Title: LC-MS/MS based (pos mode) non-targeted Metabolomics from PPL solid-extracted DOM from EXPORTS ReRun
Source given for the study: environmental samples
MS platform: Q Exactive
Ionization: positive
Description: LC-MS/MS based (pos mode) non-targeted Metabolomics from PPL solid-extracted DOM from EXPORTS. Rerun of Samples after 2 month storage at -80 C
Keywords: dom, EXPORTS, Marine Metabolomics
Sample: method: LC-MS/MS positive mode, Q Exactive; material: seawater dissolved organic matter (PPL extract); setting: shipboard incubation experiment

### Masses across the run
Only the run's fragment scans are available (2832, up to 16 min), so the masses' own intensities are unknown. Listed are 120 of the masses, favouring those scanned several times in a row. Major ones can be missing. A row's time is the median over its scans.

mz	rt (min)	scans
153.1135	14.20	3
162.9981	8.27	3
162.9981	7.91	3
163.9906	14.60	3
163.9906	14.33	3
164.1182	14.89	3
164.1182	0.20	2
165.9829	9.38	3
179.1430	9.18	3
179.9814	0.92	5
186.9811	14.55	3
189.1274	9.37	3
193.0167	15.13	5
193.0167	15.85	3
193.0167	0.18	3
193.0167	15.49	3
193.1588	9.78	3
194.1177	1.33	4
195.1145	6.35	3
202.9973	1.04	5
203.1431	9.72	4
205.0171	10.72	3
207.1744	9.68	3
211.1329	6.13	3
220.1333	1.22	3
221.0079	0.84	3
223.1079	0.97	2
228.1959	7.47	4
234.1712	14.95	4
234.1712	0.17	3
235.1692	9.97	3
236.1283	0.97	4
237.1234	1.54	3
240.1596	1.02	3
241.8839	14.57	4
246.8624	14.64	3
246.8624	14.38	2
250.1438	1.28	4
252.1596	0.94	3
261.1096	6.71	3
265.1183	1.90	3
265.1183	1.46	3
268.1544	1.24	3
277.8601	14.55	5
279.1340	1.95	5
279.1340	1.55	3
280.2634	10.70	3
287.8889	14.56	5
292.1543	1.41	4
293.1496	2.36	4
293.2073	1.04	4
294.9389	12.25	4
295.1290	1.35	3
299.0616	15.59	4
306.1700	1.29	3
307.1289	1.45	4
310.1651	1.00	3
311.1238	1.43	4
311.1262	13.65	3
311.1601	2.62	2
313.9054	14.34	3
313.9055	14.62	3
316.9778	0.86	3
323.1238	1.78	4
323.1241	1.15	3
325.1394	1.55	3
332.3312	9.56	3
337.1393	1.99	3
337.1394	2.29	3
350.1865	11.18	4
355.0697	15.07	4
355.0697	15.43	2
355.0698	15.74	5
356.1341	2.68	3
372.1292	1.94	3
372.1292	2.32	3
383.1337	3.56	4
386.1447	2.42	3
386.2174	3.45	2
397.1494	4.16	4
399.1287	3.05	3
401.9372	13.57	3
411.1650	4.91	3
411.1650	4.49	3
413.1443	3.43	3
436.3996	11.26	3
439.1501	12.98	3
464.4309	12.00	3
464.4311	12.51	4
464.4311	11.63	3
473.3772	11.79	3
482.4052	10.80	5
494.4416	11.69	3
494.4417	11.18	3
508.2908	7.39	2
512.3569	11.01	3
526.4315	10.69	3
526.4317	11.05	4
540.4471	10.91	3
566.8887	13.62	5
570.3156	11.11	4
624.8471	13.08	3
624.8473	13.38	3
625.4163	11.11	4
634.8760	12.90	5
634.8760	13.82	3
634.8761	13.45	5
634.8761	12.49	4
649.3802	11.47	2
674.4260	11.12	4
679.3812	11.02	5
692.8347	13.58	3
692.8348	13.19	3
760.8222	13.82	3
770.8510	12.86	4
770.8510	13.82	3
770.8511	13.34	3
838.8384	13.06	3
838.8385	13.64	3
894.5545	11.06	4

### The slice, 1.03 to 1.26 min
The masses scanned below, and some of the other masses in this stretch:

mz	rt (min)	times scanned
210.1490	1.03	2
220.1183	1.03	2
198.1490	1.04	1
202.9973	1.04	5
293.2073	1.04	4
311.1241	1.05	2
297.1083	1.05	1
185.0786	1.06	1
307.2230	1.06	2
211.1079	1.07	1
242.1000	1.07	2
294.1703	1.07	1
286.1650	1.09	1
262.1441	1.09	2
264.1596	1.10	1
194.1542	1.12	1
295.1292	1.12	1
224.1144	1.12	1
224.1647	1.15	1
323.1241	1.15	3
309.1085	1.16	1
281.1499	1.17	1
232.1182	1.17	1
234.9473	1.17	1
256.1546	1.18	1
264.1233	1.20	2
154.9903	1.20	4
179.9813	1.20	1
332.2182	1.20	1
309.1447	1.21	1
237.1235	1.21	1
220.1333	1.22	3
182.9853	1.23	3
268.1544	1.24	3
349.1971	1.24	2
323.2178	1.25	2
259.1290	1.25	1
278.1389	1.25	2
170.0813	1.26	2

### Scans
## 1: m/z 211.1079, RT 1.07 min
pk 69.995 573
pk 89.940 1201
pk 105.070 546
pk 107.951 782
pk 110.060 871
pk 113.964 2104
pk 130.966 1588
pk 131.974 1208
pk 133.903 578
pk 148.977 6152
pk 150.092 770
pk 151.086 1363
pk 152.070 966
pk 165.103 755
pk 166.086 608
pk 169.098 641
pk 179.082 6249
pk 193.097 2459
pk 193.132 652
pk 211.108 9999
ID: Composition C10H15N2O3+; not identified further. This scan alone may not settle the call.
Peak formulas, by exact mass:
- m/z 211.108 C10H15N2O3+ (precursor)
- m/z 193.097 C10H13N2O2+ (H2O lost)
- m/z 179.082 C9H11N2O2+ (CH4O lost)
- m/z 169.098 C8H13N2O2+ (C2H2O lost)
- m/z 166.086 C9H12NO2+ (CH3NO lost)
- m/z 165.103 C9H13N2O+ (CH2O2 lost)
- m/z 152.070 C8H10NO2+ (C2H5NO lost)
- m/z 151.086 C8H11N2O+ (C2H4O2 lost)
- m/z 150.092 C9H12NO+ (CH3NO2 lost)
- m/z 110.060 C6H8NO+ (C4H7NO2 lost)
- m/z 105.070 C8H9+ (C2H6N2O3 lost)

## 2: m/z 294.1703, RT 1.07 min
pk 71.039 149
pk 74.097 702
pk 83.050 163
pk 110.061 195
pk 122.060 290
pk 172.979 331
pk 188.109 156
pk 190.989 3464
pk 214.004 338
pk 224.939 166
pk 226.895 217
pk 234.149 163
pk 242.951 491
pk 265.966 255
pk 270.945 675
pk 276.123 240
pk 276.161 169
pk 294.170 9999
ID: Ion formula probably C16H24NO4+. This ion alone may not settle the call.

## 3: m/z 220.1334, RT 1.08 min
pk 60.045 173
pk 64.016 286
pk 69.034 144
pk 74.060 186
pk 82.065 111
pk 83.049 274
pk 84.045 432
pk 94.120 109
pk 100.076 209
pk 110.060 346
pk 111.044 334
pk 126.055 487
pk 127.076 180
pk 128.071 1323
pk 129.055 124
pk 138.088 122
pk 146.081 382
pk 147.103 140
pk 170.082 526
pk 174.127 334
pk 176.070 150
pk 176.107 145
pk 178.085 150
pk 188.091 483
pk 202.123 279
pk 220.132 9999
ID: C13H18NO2+; most likely C13H17NO2 as [M+H]+. No structure assigned.
Peak formulas, by exact mass:
- m/z 220.132 C13H18NO2+ (precursor)
- m/z 202.123 C13H16NO+ (H2O lost)
- m/z 176.107 C11H14NO+ (C2H4O lost)
- m/z 128.071 C6H10NO2+ (C7H8 lost)
- m/z 127.076 C7H11O2+ (C6H7N lost)
- m/z 126.055 C6H8NO2+ (C7H10 lost)
- m/z 111.044 C6H7O2+ (C7H11N lost)
- m/z 110.060 C6H8NO+ (C7H10O lost)
- m/z 100.076 C5H10NO+ (C8H8O lost)
- m/z 84.045 C4H6NO+ (C9H12O lost)
- m/z 83.049 C5H7O+ (C8H11NO lost)
- m/z 82.065 C5H8N+ (C8H10O2 lost)
- m/z 74.060 C3H8NO+ (C10H10O lost)
- m/z 69.034 C4H5O+ (C9H13NO lost)
- m/z 60.045 C2H6NO+ (C11H12O lost)

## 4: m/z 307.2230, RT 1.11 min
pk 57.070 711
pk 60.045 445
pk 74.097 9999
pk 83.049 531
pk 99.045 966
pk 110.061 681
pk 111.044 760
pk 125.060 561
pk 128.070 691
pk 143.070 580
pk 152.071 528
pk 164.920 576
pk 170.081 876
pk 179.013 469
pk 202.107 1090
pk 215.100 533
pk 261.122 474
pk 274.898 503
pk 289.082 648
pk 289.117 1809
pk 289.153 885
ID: By mass alone: 83.049 C5H7O+, 57.070 C4H9+. No formula scored well. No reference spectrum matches.

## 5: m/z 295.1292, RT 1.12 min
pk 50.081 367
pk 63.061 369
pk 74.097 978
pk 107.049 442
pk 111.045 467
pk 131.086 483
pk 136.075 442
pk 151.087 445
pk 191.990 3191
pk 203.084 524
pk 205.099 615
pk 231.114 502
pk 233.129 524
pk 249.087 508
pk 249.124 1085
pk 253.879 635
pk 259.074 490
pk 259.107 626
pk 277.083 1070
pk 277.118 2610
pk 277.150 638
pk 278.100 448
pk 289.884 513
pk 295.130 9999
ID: Composition C14H19N2O5+; not identified further. This scan alone may not settle the call.

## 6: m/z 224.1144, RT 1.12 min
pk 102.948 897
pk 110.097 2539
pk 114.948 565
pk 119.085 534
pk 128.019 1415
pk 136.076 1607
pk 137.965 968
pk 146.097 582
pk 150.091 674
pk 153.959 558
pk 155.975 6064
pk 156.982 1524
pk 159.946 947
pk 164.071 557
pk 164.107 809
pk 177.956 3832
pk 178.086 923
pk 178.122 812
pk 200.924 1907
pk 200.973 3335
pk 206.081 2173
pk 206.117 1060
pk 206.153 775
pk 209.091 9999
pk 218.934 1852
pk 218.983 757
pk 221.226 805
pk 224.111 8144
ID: Ion formula probably C9H14N5O2+. This scan alone may not settle the call.

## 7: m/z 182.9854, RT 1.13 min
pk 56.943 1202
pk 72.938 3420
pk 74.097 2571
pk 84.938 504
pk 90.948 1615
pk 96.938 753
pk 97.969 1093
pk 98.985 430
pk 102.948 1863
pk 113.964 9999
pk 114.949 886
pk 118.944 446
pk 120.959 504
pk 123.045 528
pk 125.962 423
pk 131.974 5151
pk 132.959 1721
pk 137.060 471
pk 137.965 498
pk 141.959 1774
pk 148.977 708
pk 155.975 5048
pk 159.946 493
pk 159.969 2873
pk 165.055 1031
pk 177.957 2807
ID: Likely inorganic or metal-containing ion.

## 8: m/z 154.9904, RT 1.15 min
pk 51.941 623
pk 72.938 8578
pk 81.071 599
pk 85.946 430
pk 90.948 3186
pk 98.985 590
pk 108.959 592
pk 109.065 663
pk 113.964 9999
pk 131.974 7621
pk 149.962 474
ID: Likely inorganic or metal-containing ion.

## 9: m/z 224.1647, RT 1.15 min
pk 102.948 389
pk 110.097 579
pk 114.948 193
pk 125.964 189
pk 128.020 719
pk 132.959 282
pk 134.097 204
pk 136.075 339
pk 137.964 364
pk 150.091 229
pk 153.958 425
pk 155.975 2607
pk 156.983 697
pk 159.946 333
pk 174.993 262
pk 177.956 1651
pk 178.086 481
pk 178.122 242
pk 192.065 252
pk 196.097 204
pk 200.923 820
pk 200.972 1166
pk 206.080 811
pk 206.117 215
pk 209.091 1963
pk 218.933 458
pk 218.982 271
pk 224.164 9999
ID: Ion formula probably C13H22NO2+. This scan alone may not settle the call.

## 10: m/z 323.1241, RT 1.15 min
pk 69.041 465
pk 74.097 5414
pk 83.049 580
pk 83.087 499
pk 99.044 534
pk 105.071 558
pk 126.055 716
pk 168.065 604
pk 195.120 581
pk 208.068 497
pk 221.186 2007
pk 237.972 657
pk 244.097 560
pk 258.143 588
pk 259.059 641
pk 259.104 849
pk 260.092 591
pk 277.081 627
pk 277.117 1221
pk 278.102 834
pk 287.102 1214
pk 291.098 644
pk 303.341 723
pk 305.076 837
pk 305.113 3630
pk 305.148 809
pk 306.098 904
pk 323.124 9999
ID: Ion formula probably C15H19N2O6+.
Peak formulas, by exact mass:
- m/z 323.124 C15H19N2O6+ (precursor)
- m/z 306.098 C15H16NO6+ (NH3 lost)
- m/z 305.113 C15H17N2O5+ (H2O lost)
- m/z 291.098 C14H15N2O5+ (CH4O lost)
- m/z 278.102 C14H16NO5+ (CH3NO lost)
- m/z 260.092 C14H14NO4+ (CH5NO2 lost)
- m/z 244.097 C14H14NO3+ (CH5NO3 lost)
- m/z 168.065 C8H10NO3+ (C7H9NO3 lost)
- m/z 126.055 C6H8NO2+ (C9H11NO4 lost)
- m/z 105.071 C8H9+
- m/z 99.044 C5H7O2+
- m/z 83.049 C5H7O+
- m/z 74.097 C4H12N+

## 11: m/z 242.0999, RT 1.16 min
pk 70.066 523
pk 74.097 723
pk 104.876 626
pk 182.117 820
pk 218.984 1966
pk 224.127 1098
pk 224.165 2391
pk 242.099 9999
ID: Composition C9H17NNaO5+; not identified further. This ion alone may not settle the call.

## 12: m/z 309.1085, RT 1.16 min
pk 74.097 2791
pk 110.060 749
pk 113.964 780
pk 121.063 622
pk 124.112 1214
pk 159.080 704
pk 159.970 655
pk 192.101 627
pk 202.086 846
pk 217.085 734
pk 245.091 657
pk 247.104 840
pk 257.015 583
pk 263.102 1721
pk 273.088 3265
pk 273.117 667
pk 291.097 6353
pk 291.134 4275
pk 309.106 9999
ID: Mass differences fit 2 H2O to 273.088. By mass alone: 124.112 C8H14N+, 110.060 C6H8NO+. No formula scored well. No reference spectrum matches.

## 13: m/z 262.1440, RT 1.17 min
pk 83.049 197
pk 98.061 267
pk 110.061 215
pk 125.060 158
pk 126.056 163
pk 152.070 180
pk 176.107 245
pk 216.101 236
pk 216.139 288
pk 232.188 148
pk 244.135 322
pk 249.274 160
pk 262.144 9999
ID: Composition C15H20NO3+; not identified further.
Peak formulas, by exact mass:
- m/z 262.144 C15H20NO3+ (precursor)
- m/z 216.139 C14H18NO+ (CH2O2 lost)
- m/z 176.107 C11H14NO+ (C4H6O2 lost)
- m/z 152.070 C8H10NO2+ (C7H10O lost)
- m/z 126.056 C6H8NO2+ (C9H12O lost)
- m/z 125.060 C7H9O2+ (C8H11NO lost)
- m/z 110.061 C6H8NO+ (C9H12O2 lost)
- m/z 98.061 C5H8NO+ (C10H12O2 lost)
- m/z 83.049 C5H7O+ (C10H13NO2 lost)
Chance of each structure for C15H19NO3 [M+H]+:
- Ximoprofen, CC(C(=O)O)c1ccc(C2CCCC(=NO)C2)cc1 0.13
- something else 0.87

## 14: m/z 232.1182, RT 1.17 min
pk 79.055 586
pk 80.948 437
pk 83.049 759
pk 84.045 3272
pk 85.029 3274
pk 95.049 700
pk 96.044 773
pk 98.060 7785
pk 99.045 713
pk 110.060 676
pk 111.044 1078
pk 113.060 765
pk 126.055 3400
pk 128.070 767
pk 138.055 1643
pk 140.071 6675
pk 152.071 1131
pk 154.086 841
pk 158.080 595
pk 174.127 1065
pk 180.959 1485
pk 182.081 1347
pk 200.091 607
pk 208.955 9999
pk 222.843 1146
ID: Ion formula probably C10H18NO5+.
Peak formulas, by exact mass:
- m/z 182.081 C9H12NO3+
- m/z 154.086 C8H12NO2+ (C2H6O3 lost)
- m/z 152.071 C8H10NO2+
- m/z 140.071 C7H10NO2+ (C3H8O3 lost)
- m/z 138.055 C7H8NO2+
- m/z 128.070 C6H10NO2+ (C4H8O3 lost)
- m/z 126.055 C6H8NO2+ (C4H10O3 lost)
- m/z 113.060 C6H9O2+ (C4H9NO3 lost)
- m/z 111.044 C6H7O2+ (C4H11NO3 lost)
- m/z 110.060 C6H8NO+ (C4H10O4 lost)
- m/z 99.045 C5H7O2+ (C5H11NO3 lost)
- m/z 98.060 C5H8NO+ (C5H10O4 lost)
- m/z 96.044 C5H6NO+ (C5H12O4 lost)
- m/z 95.049 C6H7O+ (C4H11NO4 lost)
- m/z 85.029 C4H5O2+ (C6H13NO3 lost)
- m/z 84.045 C4H6NO+ (C6H12O4 lost)
- m/z 83.049 C5H7O+ (C5H11NO4 lost)
- m/z 79.055 C6H7+ (C4H11NO5 lost)

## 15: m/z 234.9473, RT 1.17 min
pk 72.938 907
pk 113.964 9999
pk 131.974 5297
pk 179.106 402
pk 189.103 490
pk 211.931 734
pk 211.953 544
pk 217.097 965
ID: Likely inorganic or metal-containing ion.

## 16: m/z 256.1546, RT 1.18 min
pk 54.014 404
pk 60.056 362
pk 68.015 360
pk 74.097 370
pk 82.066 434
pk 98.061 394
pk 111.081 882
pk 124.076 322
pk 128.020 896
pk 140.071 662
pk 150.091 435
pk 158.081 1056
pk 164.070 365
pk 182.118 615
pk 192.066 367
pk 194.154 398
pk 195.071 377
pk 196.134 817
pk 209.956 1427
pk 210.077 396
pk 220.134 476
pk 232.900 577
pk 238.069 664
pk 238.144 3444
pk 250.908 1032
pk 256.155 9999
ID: Ion formula probably C13H22NO4+.
Peak formulas, by exact mass:
- m/z 256.155 C13H22NO4+ (precursor)
- m/z 238.144 C13H20NO3+ (H2O lost)
- m/z 220.134 C13H18NO2+ (2 H2O lost)
- m/z 196.134 C11H18NO2+ (C2H4O2 lost)
- m/z 194.154 C12H20NO+ (CH2O3 lost)
- m/z 182.118 C10H16NO2+ (C3H6O2 lost)
- m/z 158.081 C7H12NO3+ (C6H10O lost)
- m/z 150.091 C9H12NO+ (C4H10O3 lost)
- m/z 140.071 C7H10NO2+ (C6H12O2 lost)
- m/z 124.076 C7H10NO+ (C6H12O3 lost)
- m/z 111.081 C7H11O+ (C6H11NO3 lost)
- m/z 98.061 C5H8NO+ (C8H14O3 lost)
- m/z 82.066 C5H8N+ (C8H14O4 lost)
- m/z 74.097 C4H12N+ (C9H10O4 lost)

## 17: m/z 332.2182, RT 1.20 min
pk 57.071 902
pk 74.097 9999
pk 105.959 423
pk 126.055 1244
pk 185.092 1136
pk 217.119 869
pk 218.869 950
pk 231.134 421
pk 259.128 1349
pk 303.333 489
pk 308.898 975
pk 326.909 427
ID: By mass alone: 126.055 C6H8NO2+, 74.097 C4H12N+. Formula candidates: C15H30N3O5+ 0.26. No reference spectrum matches.

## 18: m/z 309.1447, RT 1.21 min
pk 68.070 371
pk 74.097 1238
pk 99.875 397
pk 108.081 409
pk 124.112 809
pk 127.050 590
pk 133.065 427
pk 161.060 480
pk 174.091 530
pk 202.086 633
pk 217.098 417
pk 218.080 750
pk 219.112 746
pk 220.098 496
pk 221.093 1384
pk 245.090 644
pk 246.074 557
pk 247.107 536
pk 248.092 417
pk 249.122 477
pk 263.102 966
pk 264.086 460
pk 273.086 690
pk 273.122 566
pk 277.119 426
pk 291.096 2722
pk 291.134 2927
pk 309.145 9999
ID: Ion formula probably C15H21N2O5+.
Peak formulas, by exact mass:
- m/z 309.145 C15H21N2O5+ (precursor)
- m/z 291.134 C15H19N2O4+ (H2O lost)
- m/z 277.119 C14H17N2O4+ (CH4O lost)
- m/z 264.086 C13H14NO5+ (C2H7N lost)
- m/z 248.092 C13H14NO4+ (C2H7NO lost)
- m/z 221.093 C11H13N2O3+ (C4H8O2 lost)
- m/z 220.098 C12H14NO3+ (C3H7NO2 lost)
- m/z 219.112 C12H15N2O2+ (C3H6O3 lost)
- m/z 217.098 C12H13N2O2+ (C3H8O3 lost)
- m/z 202.086 C12H12NO2+ (C3H9NO3 lost)
- m/z 161.060 C10H9O2+ (C5H12N2O3 lost)
- m/z 133.065 C9H9O+ (C6H12N2O4 lost)
- m/z 127.050 C5H7N2O2+ (C10H14O3 lost)
- m/z 124.112 C8H14N+ (C7H7NO5 lost)
- m/z 108.081 C7H10N+
- m/z 74.097 C4H12N+

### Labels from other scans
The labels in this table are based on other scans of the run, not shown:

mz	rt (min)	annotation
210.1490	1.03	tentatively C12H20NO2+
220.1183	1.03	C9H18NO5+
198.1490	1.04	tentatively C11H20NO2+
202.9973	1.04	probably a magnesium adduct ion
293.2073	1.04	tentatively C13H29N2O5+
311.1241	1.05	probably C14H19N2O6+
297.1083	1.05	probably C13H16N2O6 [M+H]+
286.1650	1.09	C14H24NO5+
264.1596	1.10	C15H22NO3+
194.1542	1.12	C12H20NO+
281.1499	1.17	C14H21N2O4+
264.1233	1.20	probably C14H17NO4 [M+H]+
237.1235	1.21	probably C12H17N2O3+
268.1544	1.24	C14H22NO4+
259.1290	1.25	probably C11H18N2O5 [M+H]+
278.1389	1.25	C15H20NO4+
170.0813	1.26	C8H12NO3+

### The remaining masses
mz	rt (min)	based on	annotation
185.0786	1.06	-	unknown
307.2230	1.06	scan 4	unknown
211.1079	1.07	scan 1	probably C10H15N2O3+
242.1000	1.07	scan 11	probably C9H17NNaO5+
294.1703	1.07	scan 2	tentatively C16H24NO4+
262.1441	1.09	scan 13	C15H20NO3+
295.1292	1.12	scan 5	probably C14H19N2O5+
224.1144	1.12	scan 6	tentatively C9H14N5O2+
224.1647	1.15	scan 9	tentatively C13H22NO2+
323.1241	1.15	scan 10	tentatively C15H19N2O6+
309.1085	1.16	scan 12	unknown
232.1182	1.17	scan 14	tentatively C10H18NO5+
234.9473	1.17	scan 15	probably an inorganic or metal-containing ion
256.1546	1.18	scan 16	tentatively C13H22NO4+
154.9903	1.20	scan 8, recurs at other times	probably an inorganic or metal-containing ion (perhaps background, or a peak's tail)
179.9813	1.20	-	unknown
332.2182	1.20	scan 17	unknown
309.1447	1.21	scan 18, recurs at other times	tentatively C15H21N2O5+ (perhaps background, or a peak's tail)
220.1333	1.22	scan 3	probably C13H17NO2 [M+H]+
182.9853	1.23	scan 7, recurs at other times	probably an inorganic or metal-containing ion (perhaps background, or a peak's tail)
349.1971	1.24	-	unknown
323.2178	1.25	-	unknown